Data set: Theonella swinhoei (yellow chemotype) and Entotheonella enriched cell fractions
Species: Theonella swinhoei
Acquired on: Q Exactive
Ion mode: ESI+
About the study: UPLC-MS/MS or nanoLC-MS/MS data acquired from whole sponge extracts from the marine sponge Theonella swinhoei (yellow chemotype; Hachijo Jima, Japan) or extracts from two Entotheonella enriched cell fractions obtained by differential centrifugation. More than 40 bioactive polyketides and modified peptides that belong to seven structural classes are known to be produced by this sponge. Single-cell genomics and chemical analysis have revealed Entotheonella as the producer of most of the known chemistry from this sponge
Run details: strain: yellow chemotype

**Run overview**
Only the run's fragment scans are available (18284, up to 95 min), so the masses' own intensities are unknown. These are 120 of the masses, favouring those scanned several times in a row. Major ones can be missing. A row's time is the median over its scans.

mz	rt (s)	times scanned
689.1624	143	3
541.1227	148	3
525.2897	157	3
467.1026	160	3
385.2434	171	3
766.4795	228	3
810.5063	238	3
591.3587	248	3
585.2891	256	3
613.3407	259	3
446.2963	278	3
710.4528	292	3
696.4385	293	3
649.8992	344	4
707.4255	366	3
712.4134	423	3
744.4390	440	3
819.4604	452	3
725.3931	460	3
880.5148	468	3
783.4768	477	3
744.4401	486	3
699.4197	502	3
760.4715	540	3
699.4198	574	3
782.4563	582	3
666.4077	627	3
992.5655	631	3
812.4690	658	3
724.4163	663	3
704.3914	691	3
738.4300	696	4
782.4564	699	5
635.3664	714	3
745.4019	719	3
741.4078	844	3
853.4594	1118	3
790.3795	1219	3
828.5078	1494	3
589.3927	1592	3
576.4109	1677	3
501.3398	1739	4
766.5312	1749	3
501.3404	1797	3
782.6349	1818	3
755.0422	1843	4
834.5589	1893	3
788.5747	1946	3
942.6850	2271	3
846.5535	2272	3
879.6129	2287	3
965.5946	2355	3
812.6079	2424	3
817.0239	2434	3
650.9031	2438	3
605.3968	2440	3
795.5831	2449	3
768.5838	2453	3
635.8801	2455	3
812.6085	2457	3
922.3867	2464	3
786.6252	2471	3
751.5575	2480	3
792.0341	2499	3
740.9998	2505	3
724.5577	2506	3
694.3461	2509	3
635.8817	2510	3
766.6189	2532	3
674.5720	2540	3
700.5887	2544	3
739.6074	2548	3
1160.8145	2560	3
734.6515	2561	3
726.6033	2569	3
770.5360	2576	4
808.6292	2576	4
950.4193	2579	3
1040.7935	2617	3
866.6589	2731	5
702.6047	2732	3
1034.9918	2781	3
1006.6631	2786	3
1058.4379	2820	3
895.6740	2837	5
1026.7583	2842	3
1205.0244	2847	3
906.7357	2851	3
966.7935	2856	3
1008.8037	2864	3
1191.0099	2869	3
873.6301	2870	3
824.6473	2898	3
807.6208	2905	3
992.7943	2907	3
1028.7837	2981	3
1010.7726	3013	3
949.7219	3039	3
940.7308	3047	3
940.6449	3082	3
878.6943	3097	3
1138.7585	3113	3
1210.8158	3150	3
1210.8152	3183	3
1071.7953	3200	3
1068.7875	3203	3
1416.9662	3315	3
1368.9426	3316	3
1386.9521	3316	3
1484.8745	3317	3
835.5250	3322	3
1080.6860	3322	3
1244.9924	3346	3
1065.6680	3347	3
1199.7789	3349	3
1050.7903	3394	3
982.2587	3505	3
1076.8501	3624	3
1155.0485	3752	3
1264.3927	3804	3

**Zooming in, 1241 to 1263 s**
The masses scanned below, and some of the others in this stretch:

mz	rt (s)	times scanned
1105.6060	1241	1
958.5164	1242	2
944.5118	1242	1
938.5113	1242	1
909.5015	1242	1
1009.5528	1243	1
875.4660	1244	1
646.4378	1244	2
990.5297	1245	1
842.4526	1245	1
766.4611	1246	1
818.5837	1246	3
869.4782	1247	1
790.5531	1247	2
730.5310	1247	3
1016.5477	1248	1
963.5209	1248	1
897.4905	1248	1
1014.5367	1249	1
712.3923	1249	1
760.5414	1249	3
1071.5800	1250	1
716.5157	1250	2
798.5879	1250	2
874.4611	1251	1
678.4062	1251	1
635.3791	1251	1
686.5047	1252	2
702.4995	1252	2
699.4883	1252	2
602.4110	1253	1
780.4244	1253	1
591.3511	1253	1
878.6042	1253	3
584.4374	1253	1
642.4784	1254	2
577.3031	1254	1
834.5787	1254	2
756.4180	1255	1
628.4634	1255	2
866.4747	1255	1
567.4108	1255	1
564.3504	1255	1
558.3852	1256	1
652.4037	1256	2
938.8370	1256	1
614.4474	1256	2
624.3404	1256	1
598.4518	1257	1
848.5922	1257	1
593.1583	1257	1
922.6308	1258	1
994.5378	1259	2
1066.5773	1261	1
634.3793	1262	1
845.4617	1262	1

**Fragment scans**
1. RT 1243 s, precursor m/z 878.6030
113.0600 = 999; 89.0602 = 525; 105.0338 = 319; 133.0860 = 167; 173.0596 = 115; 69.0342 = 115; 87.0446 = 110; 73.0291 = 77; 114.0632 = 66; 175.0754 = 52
Low-mass fragments fit 89.0602 C4H9O2+, 87.0446 C4H7O2+, 73.0291 C3H5O2+. Commonly read as 89.0602 (polyethylene glycol unit), though other structures fit.

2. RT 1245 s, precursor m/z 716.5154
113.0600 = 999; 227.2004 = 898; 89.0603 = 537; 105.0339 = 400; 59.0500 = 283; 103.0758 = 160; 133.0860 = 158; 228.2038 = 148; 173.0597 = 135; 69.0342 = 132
Ion formula probably C35H74NO13+.
Assigned peaks: 59.0500 C3H7O+ | 69.0342 C4H5O+ | 89.0603 C4H9O2+ | 103.0758 C5H11O2+ | 105.0339 C7H5O+ | 113.0600 C6H9O2+ | 227.2004 C14H27O2+
Possible structures for C35H70O13 [M+NH4]+ (probability): CCCCCCCCCCCC(=O)OCCOCCOCCOCCOCCOCCOCCOCCOCCOCCOCCOC 0.60 | not listed 0.40

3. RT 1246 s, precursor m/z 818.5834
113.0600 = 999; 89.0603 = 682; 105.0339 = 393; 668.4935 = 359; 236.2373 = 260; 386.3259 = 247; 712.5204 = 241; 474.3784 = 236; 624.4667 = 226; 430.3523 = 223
Ion formula probably C40H84NO15+. The call may need more than this one scan.
Assigned peaks: 89.0603 C4H9O2+ | 105.0339 C7H5O+ | 113.0600 C6H9O2+ | 236.2373 C16H30N+ | 386.3259 C22H44NO4+ | 624.4667 C32H66NO10+ | 668.4935 C34H70NO11+ | 712.5204 C36H74NO12+

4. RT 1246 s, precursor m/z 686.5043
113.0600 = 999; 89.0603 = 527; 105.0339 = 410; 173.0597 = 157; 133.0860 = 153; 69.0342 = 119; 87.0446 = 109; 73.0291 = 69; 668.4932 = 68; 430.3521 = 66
Ion formula probably C34H72NO12+. The call may need more than this one scan.
Assigned peaks: 69.0342 C4H5O+ | 73.0291 C3H5O2+ | 87.0446 C4H7O2+ | 89.0603 C4H9O2+ | 105.0339 C7H5O+ | 113.0600 C6H9O2+ | 668.4932 C34H70NO11+
Possible structures for C34H68O12 [M+NH4]+ (probability): CCCCCCCCCCCCOCCOCCOCCOCCOCCOCCOCCOCCOCCOCCOC(C)=O 0.27 | not listed 0.73

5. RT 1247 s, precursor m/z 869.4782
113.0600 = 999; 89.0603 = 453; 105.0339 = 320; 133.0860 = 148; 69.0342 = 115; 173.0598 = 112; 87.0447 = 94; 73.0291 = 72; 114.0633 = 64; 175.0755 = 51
Low-mass fragments fit 89.0603 C4H9O2+, 87.0447 C4H7O2+, 73.0291 C3H5O2+. Commonly read as 89.0603 (polyethylene glycol unit), though other structures fit.

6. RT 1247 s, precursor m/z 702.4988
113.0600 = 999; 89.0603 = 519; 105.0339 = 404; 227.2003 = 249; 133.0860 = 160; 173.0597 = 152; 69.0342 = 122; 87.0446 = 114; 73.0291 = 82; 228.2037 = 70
[M+NH4]+ of C34H68O13; probably CCCCCCCCCCCC(=O)OCCOCCOCCOCCOCCOCCOCCOCCOCCOCCOCCO or a near isomer.
Assigned peaks: 69.0342 C4H5O+ | 73.0291 C3H5O2+ | 87.0446 C4H7O2+ | 89.0603 C4H9O2+ | 105.0339 C7H5O+ | 113.0600 C6H9O2+ | 227.2003 C14H27O2+

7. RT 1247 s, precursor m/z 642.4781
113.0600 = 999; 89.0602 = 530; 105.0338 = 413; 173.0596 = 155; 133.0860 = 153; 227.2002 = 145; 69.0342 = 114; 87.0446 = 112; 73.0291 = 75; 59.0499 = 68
Ion formula probably C32H68NO11+. The call may need more than this one scan.
Assigned peaks: 59.0499 C3H7O+ | 69.0342 C4H5O+ | 73.0291 C3H5O2+ | 87.0446 C4H7O2+ | 89.0602 C4H9O2+ | 105.0338 C7H5O+ | 113.0600 C6H9O2+ | 227.2002 C14H27O2+
Possible structures for C32H64O11 [M+NH4]+ (probability): CCCCCCCCCCCCOCCOCCOCCOCCOCCOCCOCCOCCOCCOC(C)=O 0.06 | CCCCCCCCCCCCOCCOCCOCCOCCOCCOCCOCCOCCOCCC(=O)OC 0.06 | not listed 0.88

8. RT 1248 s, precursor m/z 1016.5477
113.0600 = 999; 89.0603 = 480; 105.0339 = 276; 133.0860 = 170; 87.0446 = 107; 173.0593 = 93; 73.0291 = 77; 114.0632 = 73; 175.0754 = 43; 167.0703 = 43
Low-mass fragments fit 89.0603 C4H9O2+, 87.0446 C4H7O2+, 73.0291 C3H5O2+. Commonly read as 89.0603 (polyethylene glycol unit), though other structures fit.

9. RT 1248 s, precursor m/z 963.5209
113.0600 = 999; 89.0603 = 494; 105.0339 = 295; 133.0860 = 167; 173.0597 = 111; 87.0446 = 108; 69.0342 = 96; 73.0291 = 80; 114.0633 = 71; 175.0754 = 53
Low-mass fragments fit 89.0603 C4H9O2+, 87.0446 C4H7O2+, 73.0291 C3H5O2+. Commonly read as 89.0603 (polyethylene glycol unit), though other structures fit.

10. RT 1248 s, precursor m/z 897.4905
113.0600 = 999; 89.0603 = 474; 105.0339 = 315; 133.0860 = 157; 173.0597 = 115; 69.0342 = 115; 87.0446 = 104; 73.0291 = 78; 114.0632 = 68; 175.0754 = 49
Low-mass fragments fit 89.0603 C4H9O2+, 87.0446 C4H7O2+, 73.0291 C3H5O2+. Commonly read as 89.0603 (polyethylene glycol unit), though other structures fit.

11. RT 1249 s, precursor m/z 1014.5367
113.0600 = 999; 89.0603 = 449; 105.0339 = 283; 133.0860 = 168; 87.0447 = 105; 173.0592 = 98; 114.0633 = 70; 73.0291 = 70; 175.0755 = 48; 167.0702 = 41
Low-mass fragments fit 89.0603 C4H9O2+, 87.0447 C4H7O2+, 73.0291 C3H5O2+. Commonly read as 89.0603 (polyethylene glycol unit), though other structures fit.

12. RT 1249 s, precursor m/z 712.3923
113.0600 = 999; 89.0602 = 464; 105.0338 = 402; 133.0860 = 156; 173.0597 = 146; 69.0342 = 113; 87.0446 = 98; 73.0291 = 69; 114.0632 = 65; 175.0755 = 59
Low-mass fragments fit 89.0602 C4H9O2+, 87.0446 C4H7O2+, 73.0291 C3H5O2+. Commonly read as 89.0602 (polyethylene glycol unit), though other structures fit. Tentative formulas, best first: C36H58NO13+, score 0.25.

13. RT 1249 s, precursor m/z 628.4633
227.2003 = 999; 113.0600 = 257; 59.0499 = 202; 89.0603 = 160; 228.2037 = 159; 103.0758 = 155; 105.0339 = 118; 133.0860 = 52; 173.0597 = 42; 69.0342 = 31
C31H66NO11+; most likely C31H62O11 as [M+NH4]+. No structure assigned.
Assigned peaks: 59.0499 C3H7O+ | 89.0603 C4H9O2+ | 103.0758 C5H11O2+ | 105.0339 C7H5O+ | 113.0600 C6H9O2+ | 227.2003 C14H27O2+
Possible structures for C31H62O11 [M+NH4]+ (probability): CCCCCCCCCCCC(=O)OCCOCCOCCOCCOCCOCCOCCOCCOCCOC 0.58 | not listed 0.42

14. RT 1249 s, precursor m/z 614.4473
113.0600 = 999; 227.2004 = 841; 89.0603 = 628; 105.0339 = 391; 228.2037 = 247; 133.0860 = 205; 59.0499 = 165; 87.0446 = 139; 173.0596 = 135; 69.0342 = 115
[M+NH4]+ of C30H60O11; a weak lead is CCCCCCCCCCCC(=O)OCCOCCOCCOCCOCCOCCOCCOCCOCCO or something close to it.
Assigned peaks: 59.0499 C3H7O+ | 69.0342 C4H5O+ | 87.0446 C4H7O2+ | 89.0603 C4H9O2+ | 105.0339 C7H5O+ | 113.0600 C6H9O2+ | 227.2004 C14H27O2+
Possible structures for C30H60O11 [M+NH4]+ (probability): CCCCCCCCCCCC(=O)OCCOCCOCCOCCOCCOCCOCCOCCOCCO 0.24 | not listed 0.76

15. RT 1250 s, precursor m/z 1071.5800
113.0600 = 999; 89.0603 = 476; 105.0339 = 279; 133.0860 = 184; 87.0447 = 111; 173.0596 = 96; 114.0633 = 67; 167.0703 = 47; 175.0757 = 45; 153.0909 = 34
Low-mass fragments fit 89.0603 C4H9O2+, 87.0447 C4H7O2+. Commonly read as 89.0603 (polyethylene glycol unit), though other structures fit.

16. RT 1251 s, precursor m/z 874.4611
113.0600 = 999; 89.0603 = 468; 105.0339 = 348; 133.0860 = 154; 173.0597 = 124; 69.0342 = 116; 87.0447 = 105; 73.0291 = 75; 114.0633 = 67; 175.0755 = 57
Low-mass fragments fit 89.0603 C4H9O2+, 87.0447 C4H7O2+, 73.0291 C3H5O2+. Commonly read as 89.0603 (polyethylene glycol unit), though other structures fit.

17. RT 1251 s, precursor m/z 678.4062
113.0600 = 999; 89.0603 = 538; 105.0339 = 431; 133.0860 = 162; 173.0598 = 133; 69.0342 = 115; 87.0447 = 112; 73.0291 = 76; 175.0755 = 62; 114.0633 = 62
Low-mass fragments fit 89.0603 C4H9O2+, 87.0447 C4H7O2+, 73.0291 C3H5O2+. Commonly read as 89.0603 (polyethylene glycol unit), though other structures fit.

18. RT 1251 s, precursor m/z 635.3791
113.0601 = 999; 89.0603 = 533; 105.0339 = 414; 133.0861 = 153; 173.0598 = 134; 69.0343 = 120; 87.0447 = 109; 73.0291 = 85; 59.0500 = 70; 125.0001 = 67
Ion formula probably C30H60KO11+. Another ion of the same compound would help confirm this.
Assigned peaks: 59.0500 C3H7O+ | 69.0343 C4H5O+ | 73.0291 C3H5O2+ | 87.0447 C4H7O2+ | 89.0603 C4H9O2+ | 105.0339 C7H5O+ | 113.0601 C6H9O2+ | 125.0001 C4H6KO2+

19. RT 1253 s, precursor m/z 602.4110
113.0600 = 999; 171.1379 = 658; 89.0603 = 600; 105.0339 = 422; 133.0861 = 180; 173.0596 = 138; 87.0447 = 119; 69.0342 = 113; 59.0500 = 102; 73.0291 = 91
C28H60NO12+; most likely C28H56O12 as [M+NH4]+. No structure assigned.
Assigned peaks: 59.0500 C3H7O+ | 69.0342 C4H5O+ | 73.0291 C3H5O2+ | 87.0447 C4H7O2+ | 89.0603 C4H9O2+ | 105.0339 C7H5O+ | 113.0600 C6H9O2+ | 171.1379 C10H19O2+
Possible structures for C28H56O12 [M+NH4]+ (probability): CCCCCCCC(=O)OCCOCCOCCOCCOCCOCCOCCOCCOCCOCCO 0.45 | CCCCC(CC)C(=O)OCCOCCOCCOCCOCCOCCOCCOCCOCCOCCO 0.22 | not listed 0.33

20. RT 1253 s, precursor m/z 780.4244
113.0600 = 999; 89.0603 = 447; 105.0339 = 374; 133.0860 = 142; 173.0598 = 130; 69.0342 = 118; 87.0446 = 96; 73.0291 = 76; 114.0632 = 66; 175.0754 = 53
Low-mass fragments fit 89.0603 C4H9O2+, 87.0446 C4H7O2+, 73.0291 C3H5O2+. Commonly read as 89.0603 (polyethylene glycol unit), though other structures fit.

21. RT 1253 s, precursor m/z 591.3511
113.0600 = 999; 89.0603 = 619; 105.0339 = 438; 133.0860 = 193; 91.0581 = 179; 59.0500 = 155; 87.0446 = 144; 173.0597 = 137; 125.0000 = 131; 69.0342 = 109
Ion formula probably C26H56O12P+.
Assigned peaks: 59.0500 C3H7O+ | 69.0342 C4H5O+ | 87.0446 C4H7O2+ | 89.0603 C4H9O2+ | 105.0339 C7H5O+ | 113.0600 C6H9O2+ | 125.0000 C2H6O4P+
Possible structures for C26H55O12P [M+H]+ (probability): CCCCCCCCCCOCCOCCOCCOCCOCCOCCOCCOCCOP(=O)(O)O (in silico) 0.17 | not listed 0.83

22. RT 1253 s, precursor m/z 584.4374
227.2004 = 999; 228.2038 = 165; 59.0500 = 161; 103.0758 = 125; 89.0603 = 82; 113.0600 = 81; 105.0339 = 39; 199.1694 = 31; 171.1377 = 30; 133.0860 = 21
[M+NH4]+ of C29H58O10; probably CCCCCCCCCCCC(=O)OCCOCCOCCOCCOCCOCCOCCOCCOC or a near isomer. Likely class: Fatty Acyls.
Assigned peaks: 59.0500 C3H7O+ | 89.0603 C4H9O2+ | 103.0758 C5H11O2+ | 113.0600 C6H9O2+ | 227.2004 C14H27O2+

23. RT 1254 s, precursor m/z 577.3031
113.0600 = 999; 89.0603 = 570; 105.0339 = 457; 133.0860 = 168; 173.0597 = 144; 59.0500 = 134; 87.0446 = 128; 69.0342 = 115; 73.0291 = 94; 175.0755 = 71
Low-mass fragments fit 89.0603 C4H9O2+, 87.0446 C4H7O2+, 73.0291 C3H5O2+, 59.0500 C3H7O+. Commonly read as 89.0603 (polyethylene glycol unit), though other structures fit. Tentative formulas, best first: C31H45O10+, score 0.22.

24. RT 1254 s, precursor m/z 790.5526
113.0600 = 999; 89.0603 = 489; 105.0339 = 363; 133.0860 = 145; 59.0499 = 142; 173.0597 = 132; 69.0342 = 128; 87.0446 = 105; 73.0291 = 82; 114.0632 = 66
Ion formula probably C38H80NO15+.
Assigned peaks: 59.0499 C3H7O+ | 69.0342 C4H5O+ | 73.0291 C3H5O2+ | 87.0446 C4H7O2+ | 89.0603 C4H9O2+ | 105.0339 C7H5O+ | 113.0600 C6H9O2+
Possible structures for C38H76O15 [M+NH4]+ (probability): CCCCCCCCCCCC(=O)OCCOCCOCCOCCOCCOCCOCCOCCOCCOCCOCCOCCOCCO 0.41 | not listed 0.59

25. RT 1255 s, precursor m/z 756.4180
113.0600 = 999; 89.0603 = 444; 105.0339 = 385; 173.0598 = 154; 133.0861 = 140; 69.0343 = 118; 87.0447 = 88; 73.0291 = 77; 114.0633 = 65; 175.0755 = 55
Low-mass fragments fit 89.0603 C4H9O2+, 87.0447 C4H7O2+, 73.0291 C3H5O2+. Commonly read as 89.0603 (polyethylene glycol unit), though other structures fit. Tentative formulas, best first: C38H62NO14+, score 0.28.

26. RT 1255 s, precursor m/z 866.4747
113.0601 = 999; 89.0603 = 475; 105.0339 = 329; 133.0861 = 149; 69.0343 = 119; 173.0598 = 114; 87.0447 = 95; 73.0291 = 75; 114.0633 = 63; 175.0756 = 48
Low-mass fragments fit 89.0603 C4H9O2+, 87.0447 C4H7O2+, 73.0291 C3H5O2+. Commonly read as 89.0603 (polyethylene glycol unit), though other structures fit.

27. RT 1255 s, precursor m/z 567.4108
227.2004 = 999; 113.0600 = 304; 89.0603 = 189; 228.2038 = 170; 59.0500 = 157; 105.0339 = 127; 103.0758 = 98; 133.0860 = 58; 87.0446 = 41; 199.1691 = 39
[M+H]+ of C29H58O10; a weak lead is CCCCCCCCCCCC(=O)OCCOCCOCCOCCOCCOCCOCCOCCOC or something close to it.
Assigned peaks: 59.0500 C3H7O+ | 87.0446 C4H7O2+ | 89.0603 C4H9O2+ | 103.0758 C5H11O2+ | 105.0339 C7H5O+ | 113.0600 C6H9O2+ | 227.2004 C14H27O2+
Possible structures for C29H58O10 [M+H]+ (probability): CCCCCCCCCCCC(=O)OCCOCCOCCOCCOCCOCCOCCOCCOC 0.39 | not listed 0.61

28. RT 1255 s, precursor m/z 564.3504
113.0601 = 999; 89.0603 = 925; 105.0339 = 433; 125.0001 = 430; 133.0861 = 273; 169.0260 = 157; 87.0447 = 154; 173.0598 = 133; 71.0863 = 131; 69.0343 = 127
C24H55NO11P+; most likely C24H51O11P as [M+NH4]+. No structure assigned.
Assigned peaks: 69.0343 C4H5O+ | 71.0863 C5H11+ | 87.0447 C4H7O2+ | 89.0603 C4H9O2+ | 105.0339 C7H5O+ | 113.0601 C6H9O2+ | 125.0001 C2H6O4P+ | 169.0260 C4H10O5P+
Possible structures for C24H51O11P [M+NH4]+ (probability): CCCCCCCCCCOCCOCCOCCOCCOCCOCCOCCOP(=O)(O)O (in silico) 0.17 | not listed 0.83

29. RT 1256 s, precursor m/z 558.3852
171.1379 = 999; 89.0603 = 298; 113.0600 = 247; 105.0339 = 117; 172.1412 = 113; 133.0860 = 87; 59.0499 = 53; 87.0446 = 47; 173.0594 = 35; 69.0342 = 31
C26H56NO11+; most likely C26H52O11 as [M+NH4]+. No structure assigned.
Assigned peaks: 59.0499 C3H7O+ | 87.0446 C4H7O2+ | 89.0603 C4H9O2+ | 105.0339 C7H5O+ | 113.0600 C6H9O2+ | 171.1379 C10H19O2+
Possible structures for C26H52O11 [M+NH4]+ (probability): CCCCC(CC)C(=O)OCCOCCOCCOCCOCCOCCOCCOCCOCCO 0.26 | CCCCCCCC(=O)OCCOCCOCCOCCOCCOCCOCCOCCOCCO 0.18 | not listed 0.56

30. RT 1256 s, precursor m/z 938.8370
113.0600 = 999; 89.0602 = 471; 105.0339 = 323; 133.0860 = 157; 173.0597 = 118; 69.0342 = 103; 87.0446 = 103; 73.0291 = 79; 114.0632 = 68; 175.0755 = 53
Low-mass fragments fit 89.0602 C4H9O2+, 87.0446 C4H7O2+, 73.0291 C3H5O2+. Commonly read as 89.0602 (polyethylene glycol unit), though other structures fit.

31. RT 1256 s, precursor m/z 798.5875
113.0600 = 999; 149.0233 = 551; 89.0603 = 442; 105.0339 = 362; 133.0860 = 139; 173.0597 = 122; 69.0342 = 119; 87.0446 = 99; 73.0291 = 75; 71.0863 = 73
Low-mass fragments fit 89.0603 C4H9O2+, 87.0446 C4H7O2+, 73.0291 C3H5O2+, 71.0863 C5H11+. Commonly read as 89.0603 (polyethylene glycol unit), though other structures fit.

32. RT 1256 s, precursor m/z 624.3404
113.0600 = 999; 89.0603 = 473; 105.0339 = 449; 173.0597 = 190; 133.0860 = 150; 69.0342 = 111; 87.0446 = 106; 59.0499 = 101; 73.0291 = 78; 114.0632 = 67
Low-mass fragments fit 89.0603 C4H9O2+, 87.0446 C4H7O2+, 73.0291 C3H5O2+, 59.0499 C3H7O+. Commonly read as 89.0603 (polyethylene glycol unit), though other structures fit. Tentative formulas, best first: C32H50NO11+, score 0.24.

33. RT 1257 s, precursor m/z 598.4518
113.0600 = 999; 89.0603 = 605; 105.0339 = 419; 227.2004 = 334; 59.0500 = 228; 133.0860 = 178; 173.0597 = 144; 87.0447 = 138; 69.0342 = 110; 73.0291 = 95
Low-mass fragments fit 89.0603 C4H9O2+, 87.0447 C4H7O2+, 73.0291 C3H5O2+, 59.0500 C3H7O+. Commonly read as 89.0603 (polyethylene glycol unit), though other structures fit. Tentative formulas, best first: C30H64NO10+, score 0.48.

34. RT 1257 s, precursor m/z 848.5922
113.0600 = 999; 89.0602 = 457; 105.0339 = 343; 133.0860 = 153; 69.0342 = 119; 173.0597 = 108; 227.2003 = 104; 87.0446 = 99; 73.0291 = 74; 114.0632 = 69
Ion formula probably C41H86NO16+.
Assigned peaks: 69.0342 C4H5O+ | 73.0291 C3H5O2+ | 87.0446 C4H7O2+ | 89.0602 C4H9O2+ | 105.0339 C7H5O+ | 113.0600 C6H9O2+ | 227.2003 C14H27O2+
Possible structures for C41H82O16 [M+NH4]+ (probability): CCCCCCCCCCCC(=O)OCCOCCOCCOCCOCCOCCOCCOCCOCCOCCOCCOCCOCCOCCOC 0.34 | not listed 0.66

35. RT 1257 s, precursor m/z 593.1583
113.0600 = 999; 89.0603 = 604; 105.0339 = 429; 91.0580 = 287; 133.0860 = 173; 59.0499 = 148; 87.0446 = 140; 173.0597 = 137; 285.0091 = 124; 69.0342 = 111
Low-mass fragments fit 89.0603 C4H9O2+, 87.0446 C4H7O2+, 59.0499 C3H7O+. Commonly read as 89.0603 (polyethylene glycol unit), though other structures fit.

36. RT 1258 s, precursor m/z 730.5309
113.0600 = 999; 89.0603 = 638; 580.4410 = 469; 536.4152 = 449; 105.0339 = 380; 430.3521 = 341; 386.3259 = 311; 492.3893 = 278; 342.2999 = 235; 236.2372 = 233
Ion formula probably C36H76NO13+.
Assigned peaks: 89.0603 C4H9O2+ | 105.0339 C7H5O+ | 113.0600 C6H9O2+ | 236.2372 C16H30N+ | 342.2999 C20H40NO3+ | 386.3259 C22H44NO4+ | 492.3893 C26H54NO7+ | 536.4152 C28H58NO8+ | 580.4410 C30H62NO9+
Possible structures for C36H75NO13 [M+H]+ (probability): CCCCCCCCCCC(O)CN(CCOCCOCCOCCOCCOCCO)CCOCCOCCOCCOCCOCCO (in silico) 0.10 | not listed 0.90

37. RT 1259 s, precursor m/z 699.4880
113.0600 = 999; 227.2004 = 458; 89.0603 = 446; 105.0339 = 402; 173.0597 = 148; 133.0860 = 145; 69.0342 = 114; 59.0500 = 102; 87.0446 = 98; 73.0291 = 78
[M+H]+ of C35H70O13; probably CCCCCCCCCCCC(=O)OCCOCCOCCOCCOCCOCCOCCOCCOCCOCCOCCOC or a near isomer.
Assigned peaks: 59.0500 C3H7O+ | 69.0342 C4H5O+ | 73.0291 C3H5O2+ | 87.0446 C4H7O2+ | 89.0603 C4H9O2+ | 105.0339 C7H5O+ | 113.0600 C6H9O2+ | 227.2004 C14H27O2+

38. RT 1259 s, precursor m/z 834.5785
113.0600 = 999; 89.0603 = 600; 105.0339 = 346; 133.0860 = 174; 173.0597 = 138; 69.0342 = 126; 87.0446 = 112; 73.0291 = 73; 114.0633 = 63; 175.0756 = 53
Ion formula probably C40H84NO16+.
Assigned peaks: 69.0342 C4H5O+ | 73.0291 C3H5O2+ | 87.0446 C4H7O2+ | 89.0603 C4H9O2+ | 105.0339 C7H5O+ | 113.0600 C6H9O2+ | 175.0756 C11H11O2+
Possible structures for C40H80O16 [M+NH4]+ (probability): CCCCCCCCCCCC(=O)OCCOCCOCCOCCOCCOCCOCCOCCOCCOCCOCCOCCOCCOCCO 0.14 | not listed 0.86

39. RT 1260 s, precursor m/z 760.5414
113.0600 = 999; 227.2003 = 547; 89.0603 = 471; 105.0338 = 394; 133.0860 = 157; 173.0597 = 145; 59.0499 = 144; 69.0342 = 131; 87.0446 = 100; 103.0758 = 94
C37H78NO14+; most likely C37H74O14 as [M+NH4]+. No structure assigned.
Assigned peaks: 59.0499 C3H7O+ | 69.0342 C4H5O+ | 87.0446 C4H7O2+ | 89.0603 C4H9O2+ | 103.0758 C5H11O2+ | 105.0338 C7H5O+ | 113.0600 C6H9O2+ | 227.2003 C14H27O2+
Possible structures for C37H74O14 [M+NH4]+ (probability): CCCCCCCCCCCC(=O)OCCOCCOCCOCCOCCOCCOCCOCCOCCOCCOCCOCCOC 0.47 | not listed 0.53

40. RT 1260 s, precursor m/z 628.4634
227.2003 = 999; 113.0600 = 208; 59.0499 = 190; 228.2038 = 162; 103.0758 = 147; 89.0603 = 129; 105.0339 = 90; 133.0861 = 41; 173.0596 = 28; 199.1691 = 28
C31H66NO11+; most likely C31H62O11 as [M+NH4]+. No structure assigned.
Assigned peaks: 59.0499 C3H7O+ | 89.0603 C4H9O2+ | 103.0758 C5H11O2+ | 105.0339 C7H5O+ | 113.0600 C6H9O2+ | 227.2003 C14H27O2+
Possible structures for C31H62O11 [M+NH4]+ (probability): CCCCCCCCCCCC(=O)OCCOCCOCCOCCOCCOCCOCCOCCOCCOC 0.58 | not listed 0.42

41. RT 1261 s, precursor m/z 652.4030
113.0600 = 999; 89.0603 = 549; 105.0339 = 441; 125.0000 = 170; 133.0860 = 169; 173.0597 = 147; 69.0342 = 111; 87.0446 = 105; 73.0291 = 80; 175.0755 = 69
Ion formula probably C30H63KNO11+. Another ion of the same compound would help confirm this.
Assigned peaks: 69.0342 C4H5O+ | 73.0291 C3H5O2+ | 87.0446 C4H7O2+ | 89.0603 C4H9O2+ | 105.0339 C7H5O+ | 113.0600 C6H9O2+ | 125.0000 C4H6KO2+ | 175.0755 C11H11O2+

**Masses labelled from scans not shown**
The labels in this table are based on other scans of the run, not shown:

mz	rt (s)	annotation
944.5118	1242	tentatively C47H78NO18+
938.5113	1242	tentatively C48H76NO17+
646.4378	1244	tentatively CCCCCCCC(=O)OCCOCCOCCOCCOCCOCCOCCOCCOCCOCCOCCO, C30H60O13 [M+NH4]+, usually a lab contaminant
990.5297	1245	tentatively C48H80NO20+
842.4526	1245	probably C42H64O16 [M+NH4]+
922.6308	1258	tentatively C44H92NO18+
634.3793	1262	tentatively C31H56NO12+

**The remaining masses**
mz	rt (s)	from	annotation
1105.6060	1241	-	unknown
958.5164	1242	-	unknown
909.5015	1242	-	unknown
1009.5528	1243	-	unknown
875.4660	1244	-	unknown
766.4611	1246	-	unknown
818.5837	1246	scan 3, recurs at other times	tentatively C40H84NO15+ (perhaps background, or a peak's tail)
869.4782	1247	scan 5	unknown
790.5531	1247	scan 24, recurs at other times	tentatively C38H80NO15+ (perhaps background, or a peak's tail)
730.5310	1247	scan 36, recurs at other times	tentatively C36H76NO13+ (perhaps background, or a peak's tail)
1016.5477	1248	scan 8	unknown
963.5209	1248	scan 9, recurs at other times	unknown (perhaps background, or a peak's tail)
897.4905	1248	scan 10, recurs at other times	unknown (perhaps background, or a peak's tail)
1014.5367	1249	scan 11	unknown
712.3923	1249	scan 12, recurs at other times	unknown (perhaps background, or a peak's tail)
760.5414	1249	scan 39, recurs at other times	probably C37H74O14 [M+NH4]+ (perhaps background, or a peak's tail)
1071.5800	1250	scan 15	unknown
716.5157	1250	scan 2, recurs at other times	tentatively C35H74NO13+ (perhaps background, or a peak's tail)
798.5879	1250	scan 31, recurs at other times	unknown (perhaps background, or a peak's tail)
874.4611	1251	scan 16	unknown
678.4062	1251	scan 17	unknown
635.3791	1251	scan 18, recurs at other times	tentatively C30H60KO11+ (perhaps background, or a peak's tail)
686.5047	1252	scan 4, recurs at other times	tentatively C34H72NO12+ (perhaps background, or a peak's tail)
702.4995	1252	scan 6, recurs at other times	likely CCCCCCCCCCCC(=O)OCCOCCOCCOCCOCCOCCOCCOCCOCCOCCOCCO or an isomer, C34H68O13 [M+NH4]+, usually a lab contaminant (perhaps background, or a peak's tail)
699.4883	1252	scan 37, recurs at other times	likely CCCCCCCCCCCC(=O)OCCOCCOCCOCCOCCOCCOCCOCCOCCOCCOCCOC or an isomer, C35H70O13 [M+H]+, usually a lab contaminant (perhaps background, or a peak's tail)
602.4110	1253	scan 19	probably C28H56O12 [M+NH4]+
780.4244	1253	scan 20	unknown
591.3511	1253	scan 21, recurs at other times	tentatively C26H56O12P+ (perhaps background, or a peak's tail)
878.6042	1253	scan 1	unknown
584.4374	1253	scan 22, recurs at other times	likely CCCCCCCCCCCC(=O)OCCOCCOCCOCCOCCOCCOCCOCCOC or an isomer, C29H58O10 [M+NH4]+, usually a lab contaminant (perhaps background, or a peak's tail)
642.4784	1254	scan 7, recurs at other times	tentatively C32H68NO11+ (perhaps background, or a peak's tail)
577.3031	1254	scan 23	unknown
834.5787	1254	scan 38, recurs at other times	tentatively C40H84NO16+ (perhaps background, or a peak's tail)
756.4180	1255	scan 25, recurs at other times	unknown (perhaps background, or a peak's tail)
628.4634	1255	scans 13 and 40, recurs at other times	probably C31H62O11 [M+NH4]+ (perhaps background, or a peak's tail)
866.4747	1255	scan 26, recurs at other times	unknown (perhaps background, or a peak's tail)
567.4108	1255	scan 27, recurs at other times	tentatively CCCCCCCCCCCC(=O)OCCOCCOCCOCCOCCOCCOCCOCCOC or an isomer, C29H58O10 [M+H]+, usually a lab contaminant (perhaps background, or a peak's tail)
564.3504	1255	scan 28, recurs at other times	probably C24H51O11P [M+NH4]+ (perhaps background, or a peak's tail)
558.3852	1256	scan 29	probably C26H52O11 [M+NH4]+
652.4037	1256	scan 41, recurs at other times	tentatively C30H63KNO11+ (perhaps background, or a peak's tail)
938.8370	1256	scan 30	unknown
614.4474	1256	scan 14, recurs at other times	tentatively CCCCCCCCCCCC(=O)OCCOCCOCCOCCOCCOCCOCCOCCOCCO or an isomer, C30H60O11 [M+NH4]+, usually a lab contaminant (perhaps background, or a peak's tail)
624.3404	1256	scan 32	unknown
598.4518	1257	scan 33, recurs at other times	unknown (perhaps background, or a peak's tail)
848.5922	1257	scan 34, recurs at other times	tentatively C41H86NO16+ (perhaps background, or a peak's tail)
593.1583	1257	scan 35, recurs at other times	unknown (perhaps background, or a peak's tail)
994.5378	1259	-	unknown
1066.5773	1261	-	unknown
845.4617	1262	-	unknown